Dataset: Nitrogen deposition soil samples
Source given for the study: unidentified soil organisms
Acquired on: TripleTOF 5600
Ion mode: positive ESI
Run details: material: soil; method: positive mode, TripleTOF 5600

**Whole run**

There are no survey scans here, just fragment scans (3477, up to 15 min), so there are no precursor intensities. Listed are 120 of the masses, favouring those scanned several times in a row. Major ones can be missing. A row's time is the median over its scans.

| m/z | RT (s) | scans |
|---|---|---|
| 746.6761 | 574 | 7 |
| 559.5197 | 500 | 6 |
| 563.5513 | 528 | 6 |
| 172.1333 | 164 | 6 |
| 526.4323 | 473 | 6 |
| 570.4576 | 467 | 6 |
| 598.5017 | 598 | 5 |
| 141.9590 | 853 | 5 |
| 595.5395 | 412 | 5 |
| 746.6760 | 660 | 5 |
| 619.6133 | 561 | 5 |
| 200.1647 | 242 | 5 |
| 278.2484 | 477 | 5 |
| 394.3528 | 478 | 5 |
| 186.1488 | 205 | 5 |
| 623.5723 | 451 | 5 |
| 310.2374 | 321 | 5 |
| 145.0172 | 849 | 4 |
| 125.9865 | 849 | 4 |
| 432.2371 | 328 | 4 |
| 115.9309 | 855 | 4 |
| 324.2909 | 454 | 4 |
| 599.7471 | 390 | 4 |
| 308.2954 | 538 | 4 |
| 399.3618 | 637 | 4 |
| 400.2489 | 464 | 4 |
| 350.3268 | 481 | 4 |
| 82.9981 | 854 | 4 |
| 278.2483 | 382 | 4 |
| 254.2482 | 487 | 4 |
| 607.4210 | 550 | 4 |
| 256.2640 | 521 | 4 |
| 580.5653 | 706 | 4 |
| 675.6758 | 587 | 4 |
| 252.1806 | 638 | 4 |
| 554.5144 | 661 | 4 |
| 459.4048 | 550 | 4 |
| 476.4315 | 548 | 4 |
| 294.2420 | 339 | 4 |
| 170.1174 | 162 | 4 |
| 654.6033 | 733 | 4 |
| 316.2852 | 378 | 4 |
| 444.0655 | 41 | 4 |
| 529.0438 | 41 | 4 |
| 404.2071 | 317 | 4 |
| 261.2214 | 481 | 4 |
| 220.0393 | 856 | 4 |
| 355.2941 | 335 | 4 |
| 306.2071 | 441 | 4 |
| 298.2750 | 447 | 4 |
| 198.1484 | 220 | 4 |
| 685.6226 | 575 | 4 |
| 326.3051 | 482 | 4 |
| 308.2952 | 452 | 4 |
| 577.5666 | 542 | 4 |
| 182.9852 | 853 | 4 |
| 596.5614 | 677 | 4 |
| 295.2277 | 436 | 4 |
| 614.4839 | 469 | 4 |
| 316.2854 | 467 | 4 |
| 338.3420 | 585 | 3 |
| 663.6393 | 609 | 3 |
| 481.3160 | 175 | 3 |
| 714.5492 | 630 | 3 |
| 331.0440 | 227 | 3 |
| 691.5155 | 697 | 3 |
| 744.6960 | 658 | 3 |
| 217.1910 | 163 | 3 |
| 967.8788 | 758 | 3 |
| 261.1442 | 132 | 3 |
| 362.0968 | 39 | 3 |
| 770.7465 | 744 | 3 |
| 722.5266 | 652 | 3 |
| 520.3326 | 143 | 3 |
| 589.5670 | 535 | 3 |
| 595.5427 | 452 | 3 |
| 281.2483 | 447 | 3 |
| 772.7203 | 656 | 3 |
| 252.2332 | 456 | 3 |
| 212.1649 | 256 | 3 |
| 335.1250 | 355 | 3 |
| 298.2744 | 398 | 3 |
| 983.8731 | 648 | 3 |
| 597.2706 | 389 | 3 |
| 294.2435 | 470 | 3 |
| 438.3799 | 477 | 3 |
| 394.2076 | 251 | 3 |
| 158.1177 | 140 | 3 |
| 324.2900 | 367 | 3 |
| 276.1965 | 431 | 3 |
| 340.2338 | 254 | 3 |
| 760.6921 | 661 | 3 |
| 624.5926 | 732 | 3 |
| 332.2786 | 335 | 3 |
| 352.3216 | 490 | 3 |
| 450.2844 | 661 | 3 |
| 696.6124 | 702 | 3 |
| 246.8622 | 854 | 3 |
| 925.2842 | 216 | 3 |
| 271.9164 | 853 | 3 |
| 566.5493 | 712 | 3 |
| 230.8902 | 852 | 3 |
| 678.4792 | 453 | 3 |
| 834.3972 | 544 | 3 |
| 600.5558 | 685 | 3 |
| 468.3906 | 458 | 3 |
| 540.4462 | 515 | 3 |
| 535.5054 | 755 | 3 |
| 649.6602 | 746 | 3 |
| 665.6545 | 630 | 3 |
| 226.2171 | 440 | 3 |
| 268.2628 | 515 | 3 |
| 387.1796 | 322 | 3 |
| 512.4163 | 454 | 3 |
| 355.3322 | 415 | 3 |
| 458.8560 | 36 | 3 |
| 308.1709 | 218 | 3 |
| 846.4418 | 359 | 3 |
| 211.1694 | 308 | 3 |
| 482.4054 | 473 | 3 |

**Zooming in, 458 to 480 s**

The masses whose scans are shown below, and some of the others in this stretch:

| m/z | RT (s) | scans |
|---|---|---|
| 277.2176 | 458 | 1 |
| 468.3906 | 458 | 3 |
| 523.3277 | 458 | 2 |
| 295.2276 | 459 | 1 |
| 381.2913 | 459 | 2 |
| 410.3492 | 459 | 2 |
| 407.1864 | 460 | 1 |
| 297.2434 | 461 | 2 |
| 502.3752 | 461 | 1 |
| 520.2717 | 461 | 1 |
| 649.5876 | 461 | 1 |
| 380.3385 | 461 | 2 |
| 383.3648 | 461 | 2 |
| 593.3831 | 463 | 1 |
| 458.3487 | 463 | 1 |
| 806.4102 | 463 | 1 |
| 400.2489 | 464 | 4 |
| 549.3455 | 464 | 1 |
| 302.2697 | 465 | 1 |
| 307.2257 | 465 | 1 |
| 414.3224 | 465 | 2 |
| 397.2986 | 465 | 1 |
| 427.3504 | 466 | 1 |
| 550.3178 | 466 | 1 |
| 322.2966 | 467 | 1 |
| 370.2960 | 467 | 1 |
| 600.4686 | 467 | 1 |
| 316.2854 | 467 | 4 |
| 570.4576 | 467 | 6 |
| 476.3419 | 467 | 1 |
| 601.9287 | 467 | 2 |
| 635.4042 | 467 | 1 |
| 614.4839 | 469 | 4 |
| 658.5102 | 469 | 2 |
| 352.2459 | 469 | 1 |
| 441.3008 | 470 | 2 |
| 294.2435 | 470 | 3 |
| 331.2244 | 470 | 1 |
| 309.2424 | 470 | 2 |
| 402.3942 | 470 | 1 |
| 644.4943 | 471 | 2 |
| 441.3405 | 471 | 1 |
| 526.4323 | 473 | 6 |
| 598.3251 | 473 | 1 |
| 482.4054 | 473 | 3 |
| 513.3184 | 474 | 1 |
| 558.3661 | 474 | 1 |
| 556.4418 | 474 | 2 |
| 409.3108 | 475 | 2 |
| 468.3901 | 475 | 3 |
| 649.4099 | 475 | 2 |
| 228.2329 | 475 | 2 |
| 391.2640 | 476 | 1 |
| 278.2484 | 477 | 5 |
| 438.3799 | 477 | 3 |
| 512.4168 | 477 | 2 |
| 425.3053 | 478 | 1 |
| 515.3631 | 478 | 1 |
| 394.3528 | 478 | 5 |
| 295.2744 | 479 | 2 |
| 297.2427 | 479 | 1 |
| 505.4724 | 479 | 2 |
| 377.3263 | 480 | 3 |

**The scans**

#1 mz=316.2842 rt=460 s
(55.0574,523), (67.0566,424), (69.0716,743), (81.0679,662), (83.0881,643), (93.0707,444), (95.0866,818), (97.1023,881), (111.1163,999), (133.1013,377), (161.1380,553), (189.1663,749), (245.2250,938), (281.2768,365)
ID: Tentative composition C18H38NO3+.
Peak formulas, by exact mass: 69.0716 C5H9+; 93.0707 C7H9+; 95.0866 C7H11+; 97.1023 C7H13+; 111.1163 C8H15+; 133.1013 C10H13+; 245.2250 C18H29+

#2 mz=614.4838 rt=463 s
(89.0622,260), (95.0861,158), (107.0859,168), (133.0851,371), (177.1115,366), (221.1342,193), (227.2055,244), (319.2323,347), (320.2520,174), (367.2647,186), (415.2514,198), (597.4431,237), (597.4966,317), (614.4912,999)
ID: Tentative composition C31H68NO10+.

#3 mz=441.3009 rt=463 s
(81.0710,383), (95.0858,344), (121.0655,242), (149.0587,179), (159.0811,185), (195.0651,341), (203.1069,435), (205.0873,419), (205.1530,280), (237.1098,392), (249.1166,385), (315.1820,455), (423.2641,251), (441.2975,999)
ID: Ion C28H41O4+, likely [M+H]+ of C28H40O4; structure open. A better scan would help confirm this.
Chance of each structure for C28H40O4 [M+H]+: C=C1CCC2C3(C)CC(C=C(C)C)OC3CCC2(C)C1Cc1c(OC)oc(C)c(C)c1=O (0.17); C=C1CCC2C3(C)CC(C=C(C)C)OC3CCC2(C)C1Cc1c(OC)c(C)c(C)oc1=O (0.04); C=C(C)CC1CC2C(CCC3(C)C(Cc4c(OC)oc(C)c(C)c4=O)C(=C)CCC23C)O1 (0.03); something else (0.76)
Peak formulas, by exact mass: 81.0710 C6H9+; 95.0858 C7H11+; 121.0655 C8H9O+; 149.0587 C9H9O2+; 159.0811 C11H11O+; 195.0651 C10H11O4+; 203.1069 C13H15O2+; 205.0873 C12H13O3+; 441.2975 precursor

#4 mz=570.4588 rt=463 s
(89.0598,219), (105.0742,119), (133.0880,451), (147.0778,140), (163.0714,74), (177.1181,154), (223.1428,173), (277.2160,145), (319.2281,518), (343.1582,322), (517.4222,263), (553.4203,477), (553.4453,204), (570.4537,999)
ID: Ion formula C29H64NO9+; adduct and structure open. A better scan would help confirm this.

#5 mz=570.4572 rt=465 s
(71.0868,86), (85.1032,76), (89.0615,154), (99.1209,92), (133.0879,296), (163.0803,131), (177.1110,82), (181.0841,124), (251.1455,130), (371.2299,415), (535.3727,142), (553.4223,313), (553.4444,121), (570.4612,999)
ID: Ion formula C29H64NO9+; adduct and structure open. A better scan would help confirm this.

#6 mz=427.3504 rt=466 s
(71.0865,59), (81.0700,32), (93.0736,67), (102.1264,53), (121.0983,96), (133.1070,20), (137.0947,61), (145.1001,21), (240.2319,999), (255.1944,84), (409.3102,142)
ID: Tentative composition C24H47N2O4+. A better scan would help confirm this.
Peak formulas, by exact mass: 71.0865 C5H11+; 102.1264 C6H16N+; 121.0983 C4H13N2O2+; 240.2319 C15H30NO+; 255.1944 C15H27O3+

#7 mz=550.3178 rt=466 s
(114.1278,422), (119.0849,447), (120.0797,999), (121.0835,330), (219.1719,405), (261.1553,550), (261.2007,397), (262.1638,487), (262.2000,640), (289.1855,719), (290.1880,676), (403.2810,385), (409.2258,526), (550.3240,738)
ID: Low-mass fragments fit 114.1278 C7H16N+.

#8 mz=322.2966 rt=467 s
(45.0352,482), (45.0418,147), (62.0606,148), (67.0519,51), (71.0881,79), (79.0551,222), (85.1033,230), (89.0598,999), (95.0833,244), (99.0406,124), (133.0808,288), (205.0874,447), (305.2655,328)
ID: Tentative composition C17H40NO4+. A better scan would help confirm this. Some main peaks are unassigned, so the spectrum may be mixed.

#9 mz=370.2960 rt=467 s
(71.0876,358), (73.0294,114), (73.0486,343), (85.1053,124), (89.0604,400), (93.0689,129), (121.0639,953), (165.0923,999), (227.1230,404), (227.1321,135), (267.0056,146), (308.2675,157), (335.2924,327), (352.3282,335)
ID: Tentative composition C21H40NO4+. A better scan would help confirm this.
Peak formulas, by exact mass: 73.0294 C3H5O2+; 93.0689 C7H9+; 121.0639 C8H9O+; 165.0923 C10H13O2+

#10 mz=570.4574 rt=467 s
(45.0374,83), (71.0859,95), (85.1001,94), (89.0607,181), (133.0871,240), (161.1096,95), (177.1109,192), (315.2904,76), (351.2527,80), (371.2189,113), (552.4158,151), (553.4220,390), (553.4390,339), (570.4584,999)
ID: Ion formula C29H64NO9+; adduct and structure open. A better scan would help confirm this.

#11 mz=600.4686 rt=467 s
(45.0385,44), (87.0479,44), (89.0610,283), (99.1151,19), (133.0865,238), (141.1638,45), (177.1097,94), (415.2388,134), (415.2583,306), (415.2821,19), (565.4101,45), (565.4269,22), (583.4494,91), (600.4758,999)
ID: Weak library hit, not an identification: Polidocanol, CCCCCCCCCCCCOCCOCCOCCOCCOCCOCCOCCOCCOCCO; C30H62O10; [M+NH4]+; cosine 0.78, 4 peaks. Low-mass fragments fit 141.1638 C10H21+, 89.0610 C4H9O2+. Possible markers: 89.0610 (polyethylene glycol unit).

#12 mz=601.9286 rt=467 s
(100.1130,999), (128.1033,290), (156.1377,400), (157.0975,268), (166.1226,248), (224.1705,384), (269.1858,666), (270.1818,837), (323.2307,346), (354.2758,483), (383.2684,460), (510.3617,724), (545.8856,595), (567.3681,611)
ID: Low-mass fragments fit 100.1130 C6H14N+.

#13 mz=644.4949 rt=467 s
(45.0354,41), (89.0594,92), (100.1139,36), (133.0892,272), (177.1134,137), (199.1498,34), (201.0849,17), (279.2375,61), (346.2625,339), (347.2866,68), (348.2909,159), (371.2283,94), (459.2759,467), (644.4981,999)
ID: Tentative composition C32H70NO11+.
Peak formulas, by exact mass: 89.0594 C4H9O2+; 177.1134 C8H17O4+; 199.1498 C15H19+; 346.2625 C18H36NO5+; 348.2909 C22H38NO2+; 371.2283 C16H35O9+; 644.4981 precursor

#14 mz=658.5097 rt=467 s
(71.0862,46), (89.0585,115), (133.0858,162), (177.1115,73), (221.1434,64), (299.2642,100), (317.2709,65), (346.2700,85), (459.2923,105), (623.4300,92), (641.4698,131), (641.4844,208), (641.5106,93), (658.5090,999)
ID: Ion formula C33H72NO11+; adduct and structure open.
Peak formulas, by exact mass: 71.0862 C5H11+; 89.0585 C4H9O2+; 133.0858 C6H13O3+; 177.1115 C8H17O4+; 317.2709 C18H37O4+; 641.4844 C33H69O11+ (NH3 lost); 658.5090 precursor

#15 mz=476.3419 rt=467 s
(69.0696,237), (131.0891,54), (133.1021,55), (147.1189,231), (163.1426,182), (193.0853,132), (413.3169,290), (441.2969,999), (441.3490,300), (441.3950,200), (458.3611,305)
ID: Low-mass fragments fit 133.1021 C10H13+, 69.0696 C5H9+.

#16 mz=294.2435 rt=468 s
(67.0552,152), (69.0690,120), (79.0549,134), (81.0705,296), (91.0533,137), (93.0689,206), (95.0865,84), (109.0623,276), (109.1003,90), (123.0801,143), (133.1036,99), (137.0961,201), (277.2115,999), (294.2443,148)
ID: Tentative composition C18H32NO2+.
Peak formulas, by exact mass: 67.0552 C5H7+; 69.0690 C5H9+; 79.0549 C6H7+; 81.0705 C6H9+; 91.0533 C7H7+; 93.0689 C7H9+; 95.0865 C7H11+; 109.1003 C8H13+; 123.0801 C8H11O+; 137.0961 C9H13O+; 294.2443 precursor

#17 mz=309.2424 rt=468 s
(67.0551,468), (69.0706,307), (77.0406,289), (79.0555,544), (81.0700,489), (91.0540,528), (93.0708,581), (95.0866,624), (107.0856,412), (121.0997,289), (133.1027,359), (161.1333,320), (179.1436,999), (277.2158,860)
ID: Tentatively the lipid FA 18:3;O methyl ester (C19H32O3, [M+H]+).
Peak formulas, by exact mass: 67.0551 C5H7+; 69.0706 C5H9+; 79.0555 C6H7+; 81.0700 C6H9+; 91.0540 C7H7+; 93.0708 C7H9+; 95.0866 C7H11+; 107.0856 C8H11+; 133.1027 C10H13+; 161.1333 C12H17+; 179.1436 C12H19O+; 277.2158 C18H29O2+ (CH4O lost)

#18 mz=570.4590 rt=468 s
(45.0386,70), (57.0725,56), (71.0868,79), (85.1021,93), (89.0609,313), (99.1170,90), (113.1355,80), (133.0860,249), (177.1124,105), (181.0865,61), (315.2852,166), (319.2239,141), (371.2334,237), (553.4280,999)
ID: Low-mass fragments fit 99.1170 C7H15+, 89.0609 C4H9O2+, 85.1021 C6H13+, 71.0868 C5H11+. Possible markers: 89.0609 (polyethylene glycol unit).

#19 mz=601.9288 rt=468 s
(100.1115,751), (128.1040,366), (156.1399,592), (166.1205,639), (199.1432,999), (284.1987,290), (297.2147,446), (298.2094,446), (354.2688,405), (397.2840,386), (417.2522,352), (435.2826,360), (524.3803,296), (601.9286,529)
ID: Low-mass fragments fit 156.1399 C9H18NO+, 100.1115 C6H14N+.

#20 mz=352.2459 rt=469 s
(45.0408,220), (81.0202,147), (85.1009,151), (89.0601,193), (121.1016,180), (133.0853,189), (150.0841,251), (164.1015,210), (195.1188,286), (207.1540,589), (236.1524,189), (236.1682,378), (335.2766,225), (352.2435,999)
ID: Tentative composition C18H35NNaO4+. A better scan would help confirm this.

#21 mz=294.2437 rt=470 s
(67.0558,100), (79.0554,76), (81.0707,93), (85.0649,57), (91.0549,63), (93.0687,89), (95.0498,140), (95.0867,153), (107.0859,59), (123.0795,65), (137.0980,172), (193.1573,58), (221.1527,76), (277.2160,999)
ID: Ion formula C18H32NO2+; adduct and structure open.
Peak formulas, by exact mass: 67.0558 C5H7+; 79.0554 C6H7+; 81.0707 C6H9+; 85.0649 C5H9O+; 91.0549 C7H7+; 93.0687 C7H9+; 95.0498 C6H7O+; 95.0867 C7H11+; 107.0859 C8H11+; 123.0795 C8H11O+; 193.1573 C13H21O+; 221.1527 C14H21O2+ (C4H11N lost); 277.2160 C18H29O2+ (NH3 lost)

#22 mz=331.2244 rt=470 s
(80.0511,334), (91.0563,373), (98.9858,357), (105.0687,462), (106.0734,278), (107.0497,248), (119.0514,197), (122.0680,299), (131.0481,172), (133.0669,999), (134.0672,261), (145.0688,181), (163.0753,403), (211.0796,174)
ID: Comes out with scan 17, and the two masses fit one molecule, C19H32O3, as [M+H]+ there and [M+Na]+ here. From this scan alone: Low-mass fragments fit 80.0511 C5H6N+.

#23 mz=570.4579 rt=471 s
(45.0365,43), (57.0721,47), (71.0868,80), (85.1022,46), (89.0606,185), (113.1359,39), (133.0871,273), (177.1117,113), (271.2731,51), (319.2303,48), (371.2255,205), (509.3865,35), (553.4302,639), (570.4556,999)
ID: Ion C29H64NO9+, likely [M+NH4]+ of C29H60O9; structure open. Likely class: Organooxygen compounds.
Chance of each structure for C29H60O9 [M+NH4]+: CCCCCCCCCCCCCOCCOCCOCCOCCOCCOCCOCCOCCO (0.33); CC(C)CCCCCCCCCCOCCOCCOCCOCCOCCOCCOCCOCCO (0.07); something else (0.60)
Peak formulas, by exact mass: 71.0868 C5H11+; 85.1022 C6H13+; 89.0606 C4H9O2+; 133.0871 C6H13O3+; 177.1117 C8H17O4+; 371.2255 C16H35O9+; 553.4302 C29H61O9+ (NH3 lost); 570.4556 precursor

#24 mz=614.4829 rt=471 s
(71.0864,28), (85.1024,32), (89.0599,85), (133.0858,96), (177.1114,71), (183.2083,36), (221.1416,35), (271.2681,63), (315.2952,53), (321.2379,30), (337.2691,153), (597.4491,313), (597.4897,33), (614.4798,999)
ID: Ion C31H68NO10+, likely [M+NH4]+ of C31H64O10; structure open.

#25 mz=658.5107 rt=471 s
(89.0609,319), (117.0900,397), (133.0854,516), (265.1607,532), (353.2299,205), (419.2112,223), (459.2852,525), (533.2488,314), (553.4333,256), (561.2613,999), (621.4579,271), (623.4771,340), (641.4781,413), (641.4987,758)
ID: Ion formula C33H72NO11+; adduct and structure open. A better scan would help confirm this.

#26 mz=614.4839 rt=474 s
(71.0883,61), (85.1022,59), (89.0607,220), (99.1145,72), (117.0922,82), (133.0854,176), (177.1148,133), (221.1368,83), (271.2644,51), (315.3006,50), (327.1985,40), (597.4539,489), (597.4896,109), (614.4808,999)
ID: Ion formula C31H68NO10+; adduct and structure open. Likely class: Organooxygen compounds.
Peak formulas, by exact mass: 85.1022 C6H13+; 89.0607 C4H9O2+; 117.0922 C6H13O2+; 133.0854 C6H13O3+; 221.1368 C10H21O5+; 271.2644 C17H35O2+; 597.4539 C31H65O10+ (NH3 lost); 614.4808 precursor

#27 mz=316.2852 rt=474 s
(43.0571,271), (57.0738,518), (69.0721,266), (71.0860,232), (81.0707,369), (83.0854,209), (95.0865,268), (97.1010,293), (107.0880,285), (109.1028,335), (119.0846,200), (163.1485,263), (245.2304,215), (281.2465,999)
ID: Ion C18H38NO3+, likely [M+NH4]+ of C18H34O3; structure open.
Chance of each structure for C18H34O3 [M+NH4]+: 12-Oxooctadecanoic acid, CCCCCCC(=O)CCCCCCCCCCC(=O)O (0.10); 10-Oxooctadecanoic acid, CCCCCCCCC(=O)CCCCCCCCC(=O)O (0.10); 9-Oxooctadecanoic acid, CCCCCCCCCC(=O)CCCCCCCC(=O)O (0.05); something else (0.75)
Peak formulas, by exact mass: 71.0860 C5H11+; 81.0707 C6H9+; 83.0854 C6H11+; 95.0865 C7H11+; 97.1010 C7H13+; 109.1028 C8H13+; 119.0846 C9H11+; 163.1485 C12H19+; 281.2465 C18H33O2+ (H2O + NH3 lost)

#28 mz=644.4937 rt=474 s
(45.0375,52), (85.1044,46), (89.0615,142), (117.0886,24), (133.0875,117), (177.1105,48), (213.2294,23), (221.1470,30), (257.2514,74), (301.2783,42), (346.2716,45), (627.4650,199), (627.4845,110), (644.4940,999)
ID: Tentative composition C32H70NO11+.

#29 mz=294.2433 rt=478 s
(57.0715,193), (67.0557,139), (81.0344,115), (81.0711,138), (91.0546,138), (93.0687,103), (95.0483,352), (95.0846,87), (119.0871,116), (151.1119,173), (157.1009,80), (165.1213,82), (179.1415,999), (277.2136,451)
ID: Ion formula C18H32NO2+; adduct and structure open.
Peak formulas, by exact mass: 57.0715 C4H9+; 67.0557 C5H7+; 81.0344 C5H5O+; 81.0711 C6H9+; 91.0546 C7H7+; 93.0687 C7H9+; 95.0483 C6H7O+; 95.0846 C7H11+; 119.0871 C9H11+; 151.1119 C10H15O+; 157.1009 C12H13+; 179.1415 C12H19O+

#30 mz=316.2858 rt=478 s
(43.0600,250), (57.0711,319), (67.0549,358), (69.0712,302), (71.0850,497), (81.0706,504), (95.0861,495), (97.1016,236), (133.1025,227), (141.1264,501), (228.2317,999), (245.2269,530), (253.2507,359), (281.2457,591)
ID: Ion formula C18H38NO3+; adduct and structure open.
Peak formulas, by exact mass: 57.0711 C4H9+; 67.0549 C5H7+; 69.0712 C5H9+; 71.0850 C5H11+; 81.0706 C6H9+; 95.0861 C7H11+; 97.1016 C7H13+; 133.1025 C10H13+; 141.1264 C9H17O+; 228.2317 C14H30NO+ (C4H8O2 lost); 245.2269 C18H29+; 253.2507 C17H33O+ (CH5NO2 lost); 281.2457 C18H33O2+ (H2O + NH3 lost)

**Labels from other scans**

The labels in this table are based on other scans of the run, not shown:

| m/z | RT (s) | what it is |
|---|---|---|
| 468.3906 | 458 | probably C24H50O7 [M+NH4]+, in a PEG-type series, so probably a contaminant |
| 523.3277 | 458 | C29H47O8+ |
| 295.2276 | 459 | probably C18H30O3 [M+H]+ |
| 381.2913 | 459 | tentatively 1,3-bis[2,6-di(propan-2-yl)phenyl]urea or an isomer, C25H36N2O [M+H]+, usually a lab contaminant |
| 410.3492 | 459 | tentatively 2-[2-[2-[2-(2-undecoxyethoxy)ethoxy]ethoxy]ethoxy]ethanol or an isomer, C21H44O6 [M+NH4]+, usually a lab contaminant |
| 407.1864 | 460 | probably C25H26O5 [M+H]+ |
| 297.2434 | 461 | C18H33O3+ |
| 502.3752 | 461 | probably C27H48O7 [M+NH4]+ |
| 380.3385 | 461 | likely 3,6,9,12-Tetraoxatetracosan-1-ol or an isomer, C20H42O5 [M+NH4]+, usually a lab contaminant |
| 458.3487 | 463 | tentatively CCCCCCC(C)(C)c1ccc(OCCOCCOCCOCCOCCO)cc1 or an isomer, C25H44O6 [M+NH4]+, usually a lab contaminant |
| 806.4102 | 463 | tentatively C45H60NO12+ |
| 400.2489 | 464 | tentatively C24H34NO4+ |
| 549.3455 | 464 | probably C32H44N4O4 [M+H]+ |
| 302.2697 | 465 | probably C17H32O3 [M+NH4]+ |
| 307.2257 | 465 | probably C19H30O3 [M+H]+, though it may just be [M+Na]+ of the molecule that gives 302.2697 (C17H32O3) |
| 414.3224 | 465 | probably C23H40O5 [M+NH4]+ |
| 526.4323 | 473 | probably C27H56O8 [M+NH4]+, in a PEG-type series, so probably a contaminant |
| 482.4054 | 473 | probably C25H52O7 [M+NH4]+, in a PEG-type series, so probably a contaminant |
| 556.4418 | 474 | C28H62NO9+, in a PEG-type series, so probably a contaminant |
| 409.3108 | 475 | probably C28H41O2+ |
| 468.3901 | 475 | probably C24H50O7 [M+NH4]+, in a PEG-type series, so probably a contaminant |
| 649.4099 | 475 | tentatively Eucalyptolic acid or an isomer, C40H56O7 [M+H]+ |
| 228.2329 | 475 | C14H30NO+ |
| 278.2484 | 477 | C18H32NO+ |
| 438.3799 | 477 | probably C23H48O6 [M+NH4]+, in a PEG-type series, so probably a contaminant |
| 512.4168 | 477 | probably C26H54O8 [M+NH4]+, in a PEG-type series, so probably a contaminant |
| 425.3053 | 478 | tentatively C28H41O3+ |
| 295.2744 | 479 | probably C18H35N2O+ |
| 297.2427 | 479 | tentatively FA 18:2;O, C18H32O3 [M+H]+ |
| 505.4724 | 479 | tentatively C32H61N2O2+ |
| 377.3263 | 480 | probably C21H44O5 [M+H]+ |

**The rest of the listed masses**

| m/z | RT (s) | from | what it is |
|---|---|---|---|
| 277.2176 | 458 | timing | probably [M+H-H2O]+ of the molecule that gives 295.2276 (C18H30O3) |
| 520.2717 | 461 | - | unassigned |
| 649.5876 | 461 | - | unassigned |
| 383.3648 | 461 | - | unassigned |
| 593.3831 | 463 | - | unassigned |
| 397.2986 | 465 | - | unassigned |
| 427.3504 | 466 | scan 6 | tentatively C24H47N2O4+ |
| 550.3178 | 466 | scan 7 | unassigned |
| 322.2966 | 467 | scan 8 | tentatively C17H40NO4+ (the spectrum may be mixed) |
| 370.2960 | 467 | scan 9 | tentatively C21H40NO4+ |
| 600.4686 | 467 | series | likely an ethoxylated polymer, one of a series 44.026 Da apart in neutral mass |
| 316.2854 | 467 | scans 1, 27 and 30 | probably C18H34O3 [M+NH4]+ |
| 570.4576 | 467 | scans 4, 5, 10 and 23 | probably C29H60O9 [M+NH4]+, in a PEG-type series, so probably a contaminant |
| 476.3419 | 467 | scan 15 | unassigned |
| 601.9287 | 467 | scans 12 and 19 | unassigned |
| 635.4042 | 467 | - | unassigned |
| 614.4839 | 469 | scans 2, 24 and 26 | probably C31H64O10 [M+NH4]+, in a PEG-type series, so probably a contaminant |
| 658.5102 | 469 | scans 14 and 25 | C33H72NO11+, in a PEG-type series, so probably a contaminant |
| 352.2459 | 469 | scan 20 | tentatively C18H35NNaO4+ |
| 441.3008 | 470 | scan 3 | probably C28H40O4 [M+H]+ |
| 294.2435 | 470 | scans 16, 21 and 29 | tentatively C18H32NO2+ |
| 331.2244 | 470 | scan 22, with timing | probably [M+Na]+ of the molecule that gives 309.2424 (tentatively FA 18:3;O methyl ester) |
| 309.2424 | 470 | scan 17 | tentatively FA 18:3;O methyl ester, C19H32O3 [M+H]+ |
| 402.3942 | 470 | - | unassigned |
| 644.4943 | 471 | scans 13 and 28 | tentatively C32H70NO11+, in a PEG-type series, so probably a contaminant |
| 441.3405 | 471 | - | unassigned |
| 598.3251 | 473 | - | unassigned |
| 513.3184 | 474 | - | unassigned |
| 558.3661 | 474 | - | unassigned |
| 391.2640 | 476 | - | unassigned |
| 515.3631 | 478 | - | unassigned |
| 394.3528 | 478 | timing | probably [M+NH4]+ of the molecule that gives 377.3263 (C21H44O5) |

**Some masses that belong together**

- At 459 s, 2 masses probably come from one molecule, C18H30O3: 295.2276 [M+H]+ and 277.2176 [M+H-H2O]+.
- At 470 s, 2 masses probably come from one molecule, tentatively FA 18:3;O methyl ester (C19H32O3): 309.2424 [M+H]+ and 331.2244 [M+Na]+.
- At 480 s, 2 masses probably come from one molecule, C21H44O5: 377.3263 [M+H]+ and 394.3528 [M+NH4]+.